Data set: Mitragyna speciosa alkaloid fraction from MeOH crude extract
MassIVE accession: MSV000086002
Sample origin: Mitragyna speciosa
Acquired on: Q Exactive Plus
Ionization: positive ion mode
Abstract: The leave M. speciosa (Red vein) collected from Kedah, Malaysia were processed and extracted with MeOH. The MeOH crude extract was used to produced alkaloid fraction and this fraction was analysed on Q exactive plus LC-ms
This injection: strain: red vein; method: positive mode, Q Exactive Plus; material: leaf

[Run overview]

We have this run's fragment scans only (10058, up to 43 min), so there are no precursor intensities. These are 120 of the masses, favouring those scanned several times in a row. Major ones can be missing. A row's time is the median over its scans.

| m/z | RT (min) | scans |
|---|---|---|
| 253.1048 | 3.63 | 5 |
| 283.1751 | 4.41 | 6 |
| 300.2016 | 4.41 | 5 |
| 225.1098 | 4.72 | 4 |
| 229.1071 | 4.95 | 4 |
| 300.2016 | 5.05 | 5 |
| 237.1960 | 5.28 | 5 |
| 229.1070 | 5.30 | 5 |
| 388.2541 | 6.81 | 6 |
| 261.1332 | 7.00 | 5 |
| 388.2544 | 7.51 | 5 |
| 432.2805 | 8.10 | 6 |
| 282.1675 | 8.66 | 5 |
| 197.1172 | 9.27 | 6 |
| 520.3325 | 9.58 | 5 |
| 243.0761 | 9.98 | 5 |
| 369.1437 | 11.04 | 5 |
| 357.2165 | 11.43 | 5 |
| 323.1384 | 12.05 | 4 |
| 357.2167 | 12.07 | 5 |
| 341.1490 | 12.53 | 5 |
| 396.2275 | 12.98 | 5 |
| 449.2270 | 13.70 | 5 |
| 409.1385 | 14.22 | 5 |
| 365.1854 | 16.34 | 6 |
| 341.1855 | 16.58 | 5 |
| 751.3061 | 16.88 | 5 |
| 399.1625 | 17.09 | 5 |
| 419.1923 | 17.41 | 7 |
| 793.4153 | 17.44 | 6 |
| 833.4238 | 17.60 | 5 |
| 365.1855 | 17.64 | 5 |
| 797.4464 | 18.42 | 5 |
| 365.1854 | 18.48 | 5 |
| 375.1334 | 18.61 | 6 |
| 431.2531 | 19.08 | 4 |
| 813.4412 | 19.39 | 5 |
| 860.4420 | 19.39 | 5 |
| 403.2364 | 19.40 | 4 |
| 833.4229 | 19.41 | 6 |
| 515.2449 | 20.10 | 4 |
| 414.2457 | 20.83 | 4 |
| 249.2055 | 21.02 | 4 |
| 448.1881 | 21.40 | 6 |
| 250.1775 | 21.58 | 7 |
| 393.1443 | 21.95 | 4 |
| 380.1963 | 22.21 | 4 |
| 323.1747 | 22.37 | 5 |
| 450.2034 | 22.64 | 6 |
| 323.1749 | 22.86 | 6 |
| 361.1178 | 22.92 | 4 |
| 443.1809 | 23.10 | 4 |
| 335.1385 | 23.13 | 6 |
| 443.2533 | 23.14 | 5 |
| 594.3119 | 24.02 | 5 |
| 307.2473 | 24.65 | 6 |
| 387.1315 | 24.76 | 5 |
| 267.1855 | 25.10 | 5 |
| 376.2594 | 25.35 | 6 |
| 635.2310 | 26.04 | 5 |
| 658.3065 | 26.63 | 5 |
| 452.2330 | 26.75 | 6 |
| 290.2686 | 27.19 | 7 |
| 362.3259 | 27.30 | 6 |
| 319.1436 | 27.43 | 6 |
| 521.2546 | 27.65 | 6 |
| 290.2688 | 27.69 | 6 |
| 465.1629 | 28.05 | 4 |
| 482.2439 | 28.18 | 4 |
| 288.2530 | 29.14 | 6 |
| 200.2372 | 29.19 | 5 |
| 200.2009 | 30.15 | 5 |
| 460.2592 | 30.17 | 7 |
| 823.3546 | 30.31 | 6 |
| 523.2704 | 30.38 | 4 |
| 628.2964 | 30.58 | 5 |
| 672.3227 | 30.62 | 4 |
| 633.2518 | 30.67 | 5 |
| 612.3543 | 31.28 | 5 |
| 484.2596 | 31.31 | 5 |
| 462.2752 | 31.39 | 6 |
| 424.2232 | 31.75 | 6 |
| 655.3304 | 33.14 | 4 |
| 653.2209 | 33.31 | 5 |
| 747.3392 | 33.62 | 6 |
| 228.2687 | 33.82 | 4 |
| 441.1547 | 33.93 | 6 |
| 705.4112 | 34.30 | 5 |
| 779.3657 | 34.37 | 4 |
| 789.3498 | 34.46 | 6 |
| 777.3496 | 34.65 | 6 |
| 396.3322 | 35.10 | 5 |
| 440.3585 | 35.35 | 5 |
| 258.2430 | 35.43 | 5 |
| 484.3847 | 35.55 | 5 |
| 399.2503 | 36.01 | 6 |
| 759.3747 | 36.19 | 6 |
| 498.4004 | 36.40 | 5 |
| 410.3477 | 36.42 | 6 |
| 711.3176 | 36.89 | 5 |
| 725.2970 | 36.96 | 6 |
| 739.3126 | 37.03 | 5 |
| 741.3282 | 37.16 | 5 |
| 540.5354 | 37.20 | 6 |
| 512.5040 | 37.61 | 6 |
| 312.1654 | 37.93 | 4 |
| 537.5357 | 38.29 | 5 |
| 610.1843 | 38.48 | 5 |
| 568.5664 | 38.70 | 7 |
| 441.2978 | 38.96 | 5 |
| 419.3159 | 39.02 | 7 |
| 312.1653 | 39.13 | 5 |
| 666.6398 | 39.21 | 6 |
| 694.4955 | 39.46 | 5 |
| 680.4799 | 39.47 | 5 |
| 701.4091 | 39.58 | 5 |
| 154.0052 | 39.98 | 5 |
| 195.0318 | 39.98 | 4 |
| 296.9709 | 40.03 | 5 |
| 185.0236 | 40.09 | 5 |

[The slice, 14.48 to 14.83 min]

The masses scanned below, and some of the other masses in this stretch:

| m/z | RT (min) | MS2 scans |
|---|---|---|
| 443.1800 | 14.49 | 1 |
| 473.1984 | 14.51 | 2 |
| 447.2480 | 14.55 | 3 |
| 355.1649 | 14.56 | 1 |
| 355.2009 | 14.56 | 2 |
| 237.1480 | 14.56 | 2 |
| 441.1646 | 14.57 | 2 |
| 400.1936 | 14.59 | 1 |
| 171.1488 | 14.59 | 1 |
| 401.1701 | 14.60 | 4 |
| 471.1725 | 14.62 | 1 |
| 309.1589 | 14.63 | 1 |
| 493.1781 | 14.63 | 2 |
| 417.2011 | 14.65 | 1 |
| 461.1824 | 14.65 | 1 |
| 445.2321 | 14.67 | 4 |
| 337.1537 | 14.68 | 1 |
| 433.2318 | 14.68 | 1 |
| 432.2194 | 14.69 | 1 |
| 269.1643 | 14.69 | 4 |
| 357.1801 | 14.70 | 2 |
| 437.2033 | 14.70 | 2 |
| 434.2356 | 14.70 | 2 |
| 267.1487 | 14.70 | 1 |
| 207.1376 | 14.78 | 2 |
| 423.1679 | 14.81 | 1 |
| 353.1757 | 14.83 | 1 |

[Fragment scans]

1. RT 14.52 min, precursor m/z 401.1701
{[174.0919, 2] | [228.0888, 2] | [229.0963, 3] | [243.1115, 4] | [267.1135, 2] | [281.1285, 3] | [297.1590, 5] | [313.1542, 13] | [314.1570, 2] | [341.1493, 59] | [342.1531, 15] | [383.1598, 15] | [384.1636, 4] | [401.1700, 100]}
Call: C21H25N2O6+; most likely C21H24N2O6 as [M+H]+. No structure assigned.
Annotated peaks:
  401.1700 C21H25N2O6+ precursor
  383.1598 C21H23N2O5+
  341.1493 C19H21N2O4+
  313.1542 C18H21N2O3+
  297.1590 C18H21N2O2+
  281.1285 C17H17N2O2+
  243.1115 C14H15N2O2+
  229.0963 C13H13N2O2+

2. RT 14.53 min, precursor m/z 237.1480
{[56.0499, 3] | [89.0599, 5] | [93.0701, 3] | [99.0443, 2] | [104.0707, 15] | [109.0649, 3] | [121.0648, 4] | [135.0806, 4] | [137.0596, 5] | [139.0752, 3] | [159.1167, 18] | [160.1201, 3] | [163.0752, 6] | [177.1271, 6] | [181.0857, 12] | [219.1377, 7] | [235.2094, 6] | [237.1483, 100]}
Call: C14H21O3+; most likely C14H20O3 as [M+H]+. No structure assigned.
Annotated peaks:
  237.1483 C14H21O3+ precursor
  219.1377 C14H19O2+
  181.0857 C10H13O3+
  177.1271 C12H17O+
  163.0752 C10H11O2+
  159.1167 C12H15+
  139.0752 C8H11O2+
  137.0596 C8H9O2+
  135.0806 C9H11O+
  121.0648 C8H9O+
  109.0649 C7H9O+
  99.0443 C5H7O2+
  93.0701 C7H9+

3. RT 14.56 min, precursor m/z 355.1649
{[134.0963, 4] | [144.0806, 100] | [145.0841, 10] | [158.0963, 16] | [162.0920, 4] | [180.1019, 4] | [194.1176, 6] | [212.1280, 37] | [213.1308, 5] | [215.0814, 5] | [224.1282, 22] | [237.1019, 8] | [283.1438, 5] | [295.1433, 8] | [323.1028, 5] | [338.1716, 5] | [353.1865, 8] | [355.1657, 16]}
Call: Tentative composition C20H23N2O4+.
Annotated peaks:
  355.1657 C20H23N2O4+ precursor
  295.1433 C18H19N2O2+
  283.1438 C17H19N2O2+
  237.1019 C15H13N2O+
  224.1282 C12H18NO3+
  215.0814 C12H11N2O2+
  212.1280 C11H18NO3+
  194.1176 C11H16NO2+
  180.1019 C10H14NO2+
  162.0920 C10H12NO+
  158.0963 C11H12N+
  144.0806 C10H10N+
  134.0963 C9H12N+

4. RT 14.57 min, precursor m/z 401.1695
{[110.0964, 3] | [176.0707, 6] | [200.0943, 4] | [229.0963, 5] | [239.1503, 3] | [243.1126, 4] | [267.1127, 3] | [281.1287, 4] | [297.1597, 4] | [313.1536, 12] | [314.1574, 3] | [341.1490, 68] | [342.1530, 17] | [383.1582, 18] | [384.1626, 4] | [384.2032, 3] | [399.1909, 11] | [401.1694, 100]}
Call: C21H25N2O6+; most likely C21H24N2O6 as [M+H]+. No structure assigned.
Annotated peaks:
  401.1694 C21H25N2O6+ precursor
  383.1582 C21H23N2O5+
  341.1490 C19H21N2O4+
  313.1536 C18H21N2O3+
  297.1597 C18H21N2O2+
  281.1287 C17H17N2O2+
  267.1127 C16H15N2O2+
  243.1126 C14H15N2O2+
  229.0963 C13H13N2O2+
  176.0707 C10H10NO2+
  110.0964 C7H12N+

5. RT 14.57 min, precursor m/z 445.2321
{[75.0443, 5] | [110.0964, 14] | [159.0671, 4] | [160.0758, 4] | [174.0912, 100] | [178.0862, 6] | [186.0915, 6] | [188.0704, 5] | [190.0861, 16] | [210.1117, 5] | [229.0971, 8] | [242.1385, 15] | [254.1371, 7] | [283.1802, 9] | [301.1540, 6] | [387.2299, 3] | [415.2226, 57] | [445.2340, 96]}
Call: C24H33N2O6+; most likely C24H32N2O6 as [M+H]+. No structure assigned.
Annotated peaks:
  445.2340 C24H33N2O6+ precursor
  415.2226 C23H31N2O5+
  301.1540 C17H21N2O3+
  283.1802 C18H23N2O+
  242.1385 C12H20NO4+
  229.0971 C13H13N2O2+
  210.1117 C11H16NO3+
  190.0861 C11H12NO2+
  188.0704 C11H10NO2+
  186.0915 C12H12NO+
  178.0862 C10H12NO2+
  174.0912 C11H12NO+
  110.0964 C7H12N+
  75.0443 C3H7O2+

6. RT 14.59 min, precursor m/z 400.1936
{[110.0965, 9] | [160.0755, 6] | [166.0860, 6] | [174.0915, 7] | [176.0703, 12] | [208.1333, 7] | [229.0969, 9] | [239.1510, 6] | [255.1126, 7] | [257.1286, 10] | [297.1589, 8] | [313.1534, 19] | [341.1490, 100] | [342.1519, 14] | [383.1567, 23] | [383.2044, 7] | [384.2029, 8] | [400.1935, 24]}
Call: Tentative composition C22H27N2O5+. What was isolated is the M+1 isotope of that ion.

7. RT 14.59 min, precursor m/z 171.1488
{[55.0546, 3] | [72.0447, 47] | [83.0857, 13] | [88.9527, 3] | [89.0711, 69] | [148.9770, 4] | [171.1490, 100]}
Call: C9H19N2O+; most likely C9H18N2O as [M+H]+. No structure assigned.
Candidates for C9H18N2O [M+H]+, with the chance of each:
  3-Cyclohexyl-1,1-dimethylurea, CN(C)C(=O)NC1CCCCC1: 14%
  not listed: 86%
Annotated peaks:
  171.1490 C9H19N2O+ precursor
  89.0711 C3H9N2O+
  83.0857 C6H11+
  72.0447 C3H6NO+
  55.0546 C4H7+

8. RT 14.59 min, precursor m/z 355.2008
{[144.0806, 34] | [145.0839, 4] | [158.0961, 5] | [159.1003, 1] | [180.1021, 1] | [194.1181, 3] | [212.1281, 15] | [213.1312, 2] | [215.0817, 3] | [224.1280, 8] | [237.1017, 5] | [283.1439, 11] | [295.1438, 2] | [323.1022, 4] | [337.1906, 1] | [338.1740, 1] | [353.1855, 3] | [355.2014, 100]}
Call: Composition C21H27N2O3+; not identified further. Likely class: Corynanthean-type alkaloids.
Annotated peaks:
  355.2014 C21H27N2O3+ precursor
  338.1740 C21H24NO3+
  337.1906 C21H25N2O2+
  295.1438 C18H19N2O2+
  283.1439 C17H19N2O2+
  237.1017 C15H13N2O+
  224.1280 C12H18NO3+
  215.0817 C12H11N2O2+
  212.1281 C11H18NO3+
  194.1181 C11H16NO2+
  158.0961 C11H12N+
  144.0806 C10H10N+

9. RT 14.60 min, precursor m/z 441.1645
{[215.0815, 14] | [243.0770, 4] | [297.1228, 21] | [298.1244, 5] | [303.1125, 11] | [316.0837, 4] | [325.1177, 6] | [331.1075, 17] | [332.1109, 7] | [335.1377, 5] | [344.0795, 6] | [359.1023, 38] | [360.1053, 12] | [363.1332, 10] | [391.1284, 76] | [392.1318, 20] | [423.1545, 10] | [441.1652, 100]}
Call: C23H25N2O7+; most likely C23H24N2O7 as [M+H]+. No structure assigned.
Annotated peaks:
  441.1652 C23H25N2O7+ precursor
  423.1545 C23H23N2O6+
  391.1284 C22H19N2O5+
  363.1332 C21H19N2O4+
  359.1023 C21H15N2O4+
  335.1377 C20H19N2O3+
  331.1075 C20H15N2O3+
  325.1177 C18H17N2O4+
  316.0837 C16H14NO6+
  303.1125 C19H15N2O2+
  297.1228 C17H17N2O3+
  243.0770 C13H11N2O3+
  215.0815 C12H11N2O2+

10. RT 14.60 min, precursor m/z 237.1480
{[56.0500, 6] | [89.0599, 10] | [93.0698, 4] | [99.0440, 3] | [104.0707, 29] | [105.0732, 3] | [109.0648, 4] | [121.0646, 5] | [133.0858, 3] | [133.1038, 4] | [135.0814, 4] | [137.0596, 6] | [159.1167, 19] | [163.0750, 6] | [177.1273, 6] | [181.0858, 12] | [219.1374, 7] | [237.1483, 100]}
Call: C14H21O3+; most likely C14H20O3 as [M+H]+. No structure assigned.
Annotated peaks:
  237.1483 C14H21O3+ precursor
  219.1374 C14H19O2+
  181.0858 C10H13O3+
  177.1273 C12H17O+
  163.0750 C10H11O2+
  159.1167 C12H15+
  137.0596 C8H9O2+
  135.0814 C9H11O+
  121.0646 C8H9O+
  109.0648 C7H9O+
  99.0440 C5H7O2+
  93.0698 C7H9+

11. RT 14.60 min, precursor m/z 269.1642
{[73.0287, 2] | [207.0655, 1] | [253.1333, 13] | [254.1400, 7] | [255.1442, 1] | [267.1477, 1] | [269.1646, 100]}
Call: Composition C17H21N2O+; not identified further.
Annotated peaks:
  269.1646 C17H21N2O+ precursor
  254.1400 C16H18N2O+•
  253.1333 C16H17N2O+

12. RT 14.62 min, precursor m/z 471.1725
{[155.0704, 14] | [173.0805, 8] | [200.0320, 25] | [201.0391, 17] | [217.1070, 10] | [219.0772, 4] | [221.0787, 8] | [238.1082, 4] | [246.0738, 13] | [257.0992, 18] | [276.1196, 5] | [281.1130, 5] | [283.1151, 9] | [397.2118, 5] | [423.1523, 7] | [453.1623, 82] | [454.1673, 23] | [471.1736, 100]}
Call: Losses from the precursor: H2O to 453.1623. Formula candidates: C19H27N4O10+ 0.16. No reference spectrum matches.

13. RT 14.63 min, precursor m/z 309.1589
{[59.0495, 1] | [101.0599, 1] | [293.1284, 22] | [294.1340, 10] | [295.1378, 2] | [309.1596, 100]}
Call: Tentative composition C19H21N2O2+.
Annotated peaks:
  309.1596 C19H21N2O2+ precursor
  293.1284 C18H17N2O2+

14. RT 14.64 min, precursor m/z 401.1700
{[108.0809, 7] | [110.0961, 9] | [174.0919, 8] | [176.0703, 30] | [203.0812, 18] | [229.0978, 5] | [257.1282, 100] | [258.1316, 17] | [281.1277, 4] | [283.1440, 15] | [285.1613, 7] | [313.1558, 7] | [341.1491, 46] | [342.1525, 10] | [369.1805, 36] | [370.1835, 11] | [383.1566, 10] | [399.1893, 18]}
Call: C21H25N2O6+; most likely C21H24N2O6 as [M+H]+. No structure assigned.
Annotated peaks:
  341.1491 C19H21N2O4+
  313.1558 C18H21N2O3+
  285.1613 C17H21N2O2+
  283.1440 C17H19N2O2+
  281.1277 C17H17N2O2+
  257.1282 C15H17N2O2+
  229.0978 C13H13N2O2+
  203.0812 C11H11N2O2+
  176.0703 C10H10NO2+
  174.0919 C11H12NO+
  110.0961 C7H12N+
  108.0809 C7H10N+

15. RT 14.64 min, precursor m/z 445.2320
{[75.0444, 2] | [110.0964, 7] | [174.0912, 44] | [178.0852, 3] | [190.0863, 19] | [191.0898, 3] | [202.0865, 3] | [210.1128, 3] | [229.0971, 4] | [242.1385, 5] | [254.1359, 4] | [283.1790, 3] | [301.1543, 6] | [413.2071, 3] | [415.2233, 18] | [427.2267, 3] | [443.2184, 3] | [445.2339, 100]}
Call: C24H33N2O6+; most likely C24H32N2O6 as [M+H]+. No structure assigned.
Annotated peaks:
  445.2339 C24H33N2O6+ precursor
  415.2233 C23H31N2O5+
  413.2071 C23H29N2O5+
  301.1543 C17H21N2O3+
  283.1790 C18H23N2O+
  242.1385 C12H20NO4+
  229.0971 C13H13N2O2+
  210.1128 C11H16NO3+
  202.0865 C12H12NO2+
  190.0863 C11H12NO2+
  174.0912 C11H12NO+
  110.0964 C7H12N+
  75.0444 C3H7O2+

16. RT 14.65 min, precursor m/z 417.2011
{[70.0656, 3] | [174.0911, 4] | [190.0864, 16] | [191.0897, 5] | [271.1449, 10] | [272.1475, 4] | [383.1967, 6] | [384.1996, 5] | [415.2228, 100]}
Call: Tentative composition C22H29N2O6+. Another ion of the same compound would help confirm this.

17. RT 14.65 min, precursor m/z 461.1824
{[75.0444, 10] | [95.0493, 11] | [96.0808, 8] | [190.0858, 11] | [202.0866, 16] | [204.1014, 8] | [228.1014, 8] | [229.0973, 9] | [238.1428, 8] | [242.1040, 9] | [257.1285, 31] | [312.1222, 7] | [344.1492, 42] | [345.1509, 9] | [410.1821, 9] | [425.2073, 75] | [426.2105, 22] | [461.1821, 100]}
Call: Losses from the precursor: HCl to 425.2073. Low-mass fragments fit 96.0808 C6H10N+, 75.0444 C3H7O2+. No formula scored well. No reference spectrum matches.

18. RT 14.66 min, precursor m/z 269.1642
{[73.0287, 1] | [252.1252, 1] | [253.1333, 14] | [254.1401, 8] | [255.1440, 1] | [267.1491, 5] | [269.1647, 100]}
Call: C17H21N2O+; most likely C17H20N2O as [M+H]+. No structure assigned.
Candidates for C17H20N2O [M+H]+, with the chance of each:
  Michler`s ketone, CN(C)c1ccc(C(=O)c2ccc(N(C)C)cc2)cc1: 28%
  3-N,3-N,6-N,6-N-tetramethyl-9H-xanthene-3,6-diamine, CN(C)c1ccc2c(c1)Oc1cc(N(C)C)ccc1C2: 14%
  not listed: 58%
Annotated peaks:
  269.1647 C17H21N2O+ precursor
  254.1401 C16H18N2O+•
  253.1333 C16H17N2O+

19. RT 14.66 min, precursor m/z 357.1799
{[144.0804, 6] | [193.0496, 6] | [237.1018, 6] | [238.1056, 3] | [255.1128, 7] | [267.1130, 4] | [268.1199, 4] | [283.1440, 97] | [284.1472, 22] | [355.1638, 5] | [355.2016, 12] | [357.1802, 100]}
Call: Low-mass fragments fit 144.0804 C10H10N+. Formula candidates: C20H25N2O4+ 0.11. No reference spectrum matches.

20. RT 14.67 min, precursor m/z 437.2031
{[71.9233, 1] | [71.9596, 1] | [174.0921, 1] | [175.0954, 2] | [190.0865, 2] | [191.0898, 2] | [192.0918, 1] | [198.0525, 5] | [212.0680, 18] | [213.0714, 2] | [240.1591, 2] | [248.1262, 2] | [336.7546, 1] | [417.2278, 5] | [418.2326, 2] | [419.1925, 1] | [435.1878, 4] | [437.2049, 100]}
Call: C23H30N2NaO5+; most likely C23H30N2O5 as [M+Na]+. No structure assigned. Another ion of the same compound would help confirm this.
Annotated peaks:
  437.2049 C23H30N2NaO5+ precursor
  419.1925 C23H28N2NaO4+
  248.1262 C12H19NNaO3+
  240.1591 C13H22NO3+
  212.0680 C11H11NNaO2+
  198.0525 C10H9NNaO2+
  190.0865 C11H12NO2+
  174.0921 C11H12NO+

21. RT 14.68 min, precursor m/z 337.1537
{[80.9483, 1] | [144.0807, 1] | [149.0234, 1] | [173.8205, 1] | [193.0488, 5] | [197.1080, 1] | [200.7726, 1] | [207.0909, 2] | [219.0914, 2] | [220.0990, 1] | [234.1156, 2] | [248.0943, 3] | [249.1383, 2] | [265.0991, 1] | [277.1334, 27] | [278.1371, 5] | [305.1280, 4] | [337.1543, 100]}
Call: Losses from the precursor: CH4O to 305.1280, C2H4O2 to 277.1334. No formula scored well. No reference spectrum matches.

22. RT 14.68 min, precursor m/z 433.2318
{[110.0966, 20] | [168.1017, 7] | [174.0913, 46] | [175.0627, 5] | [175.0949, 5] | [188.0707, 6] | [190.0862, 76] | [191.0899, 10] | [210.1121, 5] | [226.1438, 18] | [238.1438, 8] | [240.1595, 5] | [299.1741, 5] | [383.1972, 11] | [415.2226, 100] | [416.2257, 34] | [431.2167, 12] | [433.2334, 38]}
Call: C23H33N2O6+; most likely C23H32N2O6 as [M+H]+. No structure assigned.
Annotated peaks:
  433.2334 C23H33N2O6+ precursor
  415.2226 C23H31N2O5+
  383.1972 C22H27N2O4+
  299.1741 C18H23N2O2+
  240.1595 C13H22NO3+
  238.1438 C13H20NO3+
  226.1438 C12H20NO3+
  210.1121 C11H16NO3+
  190.0862 C11H12NO2+
  188.0707 C11H10NO2+
  174.0913 C11H12NO+
  168.1017 C9H14NO2+
  110.0966 C7H12N+

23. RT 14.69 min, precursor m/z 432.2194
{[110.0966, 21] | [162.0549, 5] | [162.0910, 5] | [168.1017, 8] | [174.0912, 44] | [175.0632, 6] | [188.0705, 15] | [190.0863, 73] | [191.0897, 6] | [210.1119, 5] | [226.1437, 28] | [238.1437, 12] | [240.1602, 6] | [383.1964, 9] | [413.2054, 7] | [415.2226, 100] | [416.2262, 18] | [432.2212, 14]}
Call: C23H31N2O6+; most likely C23H30N2O6 as [M+H]+. No structure assigned. What was isolated is the M+1 isotope of that ion.

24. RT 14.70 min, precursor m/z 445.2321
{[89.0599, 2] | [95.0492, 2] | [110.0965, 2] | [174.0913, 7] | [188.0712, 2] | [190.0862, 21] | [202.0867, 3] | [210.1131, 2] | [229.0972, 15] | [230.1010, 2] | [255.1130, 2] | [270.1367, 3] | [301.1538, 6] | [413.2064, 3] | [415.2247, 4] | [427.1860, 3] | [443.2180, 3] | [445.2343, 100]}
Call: C24H33N2O6+; most likely C24H32N2O6 as [M+H]+. No structure assigned.
Annotated peaks:
  445.2343 C24H33N2O6+ precursor
  415.2247 C23H31N2O5+
  413.2064 C23H29N2O5+
  301.1538 C17H21N2O3+
  270.1367 C16H18N2O2+•
  255.1130 C15H15N2O2+
  229.0972 C13H13N2O2+
  210.1131 C11H16NO3+
  202.0867 C12H12NO2+
  190.0862 C11H12NO2+
  188.0712 C11H10NO2+
  174.0913 C11H12NO+
  110.0965 C7H12N+
  95.0492 C6H7O+

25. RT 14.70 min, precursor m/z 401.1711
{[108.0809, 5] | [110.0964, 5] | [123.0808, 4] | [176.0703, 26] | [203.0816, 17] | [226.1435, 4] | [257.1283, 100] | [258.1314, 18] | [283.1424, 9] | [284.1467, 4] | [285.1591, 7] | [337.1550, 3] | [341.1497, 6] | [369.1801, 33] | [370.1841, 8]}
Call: C21H25N2O6+; most likely C21H24N2O6 as [M+H]+. No structure assigned.
Annotated peaks:
  341.1497 C19H21N2O4+
  285.1591 C17H21N2O2+
  257.1283 C15H17N2O2+
  203.0816 C11H11N2O2+
  176.0703 C10H10NO2+
  123.0808 C8H11O+
  110.0964 C7H12N+
  108.0809 C7H10N+

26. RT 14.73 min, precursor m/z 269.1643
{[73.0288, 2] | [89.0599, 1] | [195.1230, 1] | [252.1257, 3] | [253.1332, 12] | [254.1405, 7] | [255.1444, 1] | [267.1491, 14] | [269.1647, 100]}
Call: Composition C17H21N2O+; not identified further.

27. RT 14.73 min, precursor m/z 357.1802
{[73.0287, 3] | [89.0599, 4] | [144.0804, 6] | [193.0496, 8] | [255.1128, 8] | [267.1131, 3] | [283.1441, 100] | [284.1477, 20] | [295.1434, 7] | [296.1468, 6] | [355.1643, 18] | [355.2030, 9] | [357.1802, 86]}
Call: Low-mass fragments fit 144.0804 C10H10N+. Formula candidates: C20H25N2O4+ 0.35. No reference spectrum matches.

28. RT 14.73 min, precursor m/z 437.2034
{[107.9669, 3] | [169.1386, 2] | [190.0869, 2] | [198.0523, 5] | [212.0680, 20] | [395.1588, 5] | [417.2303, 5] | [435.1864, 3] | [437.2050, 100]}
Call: C23H30N2NaO5+; most likely C23H30N2O5 as [M+Na]+. No structure assigned. Another ion of the same compound would help confirm this.
Annotated peaks:
  437.2050 C23H30N2NaO5+ precursor
  395.1588 C20H24N2NaO5+
  212.0680 C11H11NNaO2+
  198.0523 C10H9NNaO2+
  190.0869 C11H12NO2+

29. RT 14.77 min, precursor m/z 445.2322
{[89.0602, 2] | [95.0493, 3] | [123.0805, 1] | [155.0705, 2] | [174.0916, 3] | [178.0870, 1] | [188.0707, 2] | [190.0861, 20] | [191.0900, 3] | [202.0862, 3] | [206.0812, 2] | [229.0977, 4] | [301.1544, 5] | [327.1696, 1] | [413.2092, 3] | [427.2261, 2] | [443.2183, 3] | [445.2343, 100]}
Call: C24H33N2O6+; most likely C24H32N2O6 as [M+H]+. No structure assigned.
Annotated peaks:
  445.2343 C24H33N2O6+ precursor
  413.2092 C23H29N2O5+
  327.1696 C19H23N2O3+
  301.1544 C17H21N2O3+
  229.0977 C13H13N2O2+
  206.0812 C11H12NO3+
  202.0862 C12H12NO2+
  190.0861 C11H12NO2+
  188.0707 C11H10NO2+
  178.0870 C10H12NO2+
  174.0916 C11H12NO+
  155.0705 C8H11O3+
  123.0805 C8H11O+
  95.0493 C6H7O+

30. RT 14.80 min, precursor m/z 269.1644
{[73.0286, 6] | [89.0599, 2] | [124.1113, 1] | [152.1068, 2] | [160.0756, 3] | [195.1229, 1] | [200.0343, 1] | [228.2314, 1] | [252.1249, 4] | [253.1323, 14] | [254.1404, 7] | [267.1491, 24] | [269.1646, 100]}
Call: Composition C17H21N2O+; not identified further.

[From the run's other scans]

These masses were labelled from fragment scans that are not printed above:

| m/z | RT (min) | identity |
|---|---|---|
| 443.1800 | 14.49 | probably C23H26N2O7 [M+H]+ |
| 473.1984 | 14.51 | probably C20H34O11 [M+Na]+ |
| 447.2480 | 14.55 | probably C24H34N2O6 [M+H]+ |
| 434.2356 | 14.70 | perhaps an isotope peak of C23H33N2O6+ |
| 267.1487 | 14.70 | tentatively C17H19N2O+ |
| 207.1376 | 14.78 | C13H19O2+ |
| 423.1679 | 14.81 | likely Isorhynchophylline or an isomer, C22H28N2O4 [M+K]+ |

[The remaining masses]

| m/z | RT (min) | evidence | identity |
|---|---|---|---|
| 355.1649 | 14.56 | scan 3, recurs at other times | tentatively C20H23N2O4+ (perhaps background, or a peak's tail) |
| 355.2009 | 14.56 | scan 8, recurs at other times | C21H27N2O3+ (perhaps background, or a peak's tail) |
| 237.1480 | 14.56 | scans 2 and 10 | probably C14H20O3 [M+H]+ |
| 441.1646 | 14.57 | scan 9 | probably C23H24N2O7 [M+H]+ |
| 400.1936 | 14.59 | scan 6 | perhaps an isotope peak of C22H27N2O5+ |
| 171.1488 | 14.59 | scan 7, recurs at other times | probably C9H18N2O [M+H]+ (perhaps background, or a peak's tail) |
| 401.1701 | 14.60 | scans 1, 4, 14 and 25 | probably C21H24N2O6 [M+H]+ |
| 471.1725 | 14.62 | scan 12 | unknown |
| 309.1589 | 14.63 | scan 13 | tentatively C19H21N2O2+ |
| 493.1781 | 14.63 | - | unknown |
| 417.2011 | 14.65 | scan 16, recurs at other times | tentatively C22H29N2O6+ (perhaps background, or a peak's tail) |
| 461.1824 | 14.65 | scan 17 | unknown |
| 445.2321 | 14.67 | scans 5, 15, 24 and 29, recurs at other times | probably C24H32N2O6 [M+H]+ (perhaps background, or a peak's tail) |
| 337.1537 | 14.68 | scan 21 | unknown |
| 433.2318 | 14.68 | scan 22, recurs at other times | probably C23H32N2O6 [M+H]+ (perhaps background, or a peak's tail) |
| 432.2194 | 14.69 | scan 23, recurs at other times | perhaps an isotope peak of C23H31N2O6+ (perhaps background, or a peak's tail) |
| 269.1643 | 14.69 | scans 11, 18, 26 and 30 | probably C17H20N2O [M+H]+ |
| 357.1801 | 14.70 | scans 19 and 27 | unknown |
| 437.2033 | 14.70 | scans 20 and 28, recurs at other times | probably C23H30N2O5 [M+Na]+ (perhaps background, or a peak's tail) |
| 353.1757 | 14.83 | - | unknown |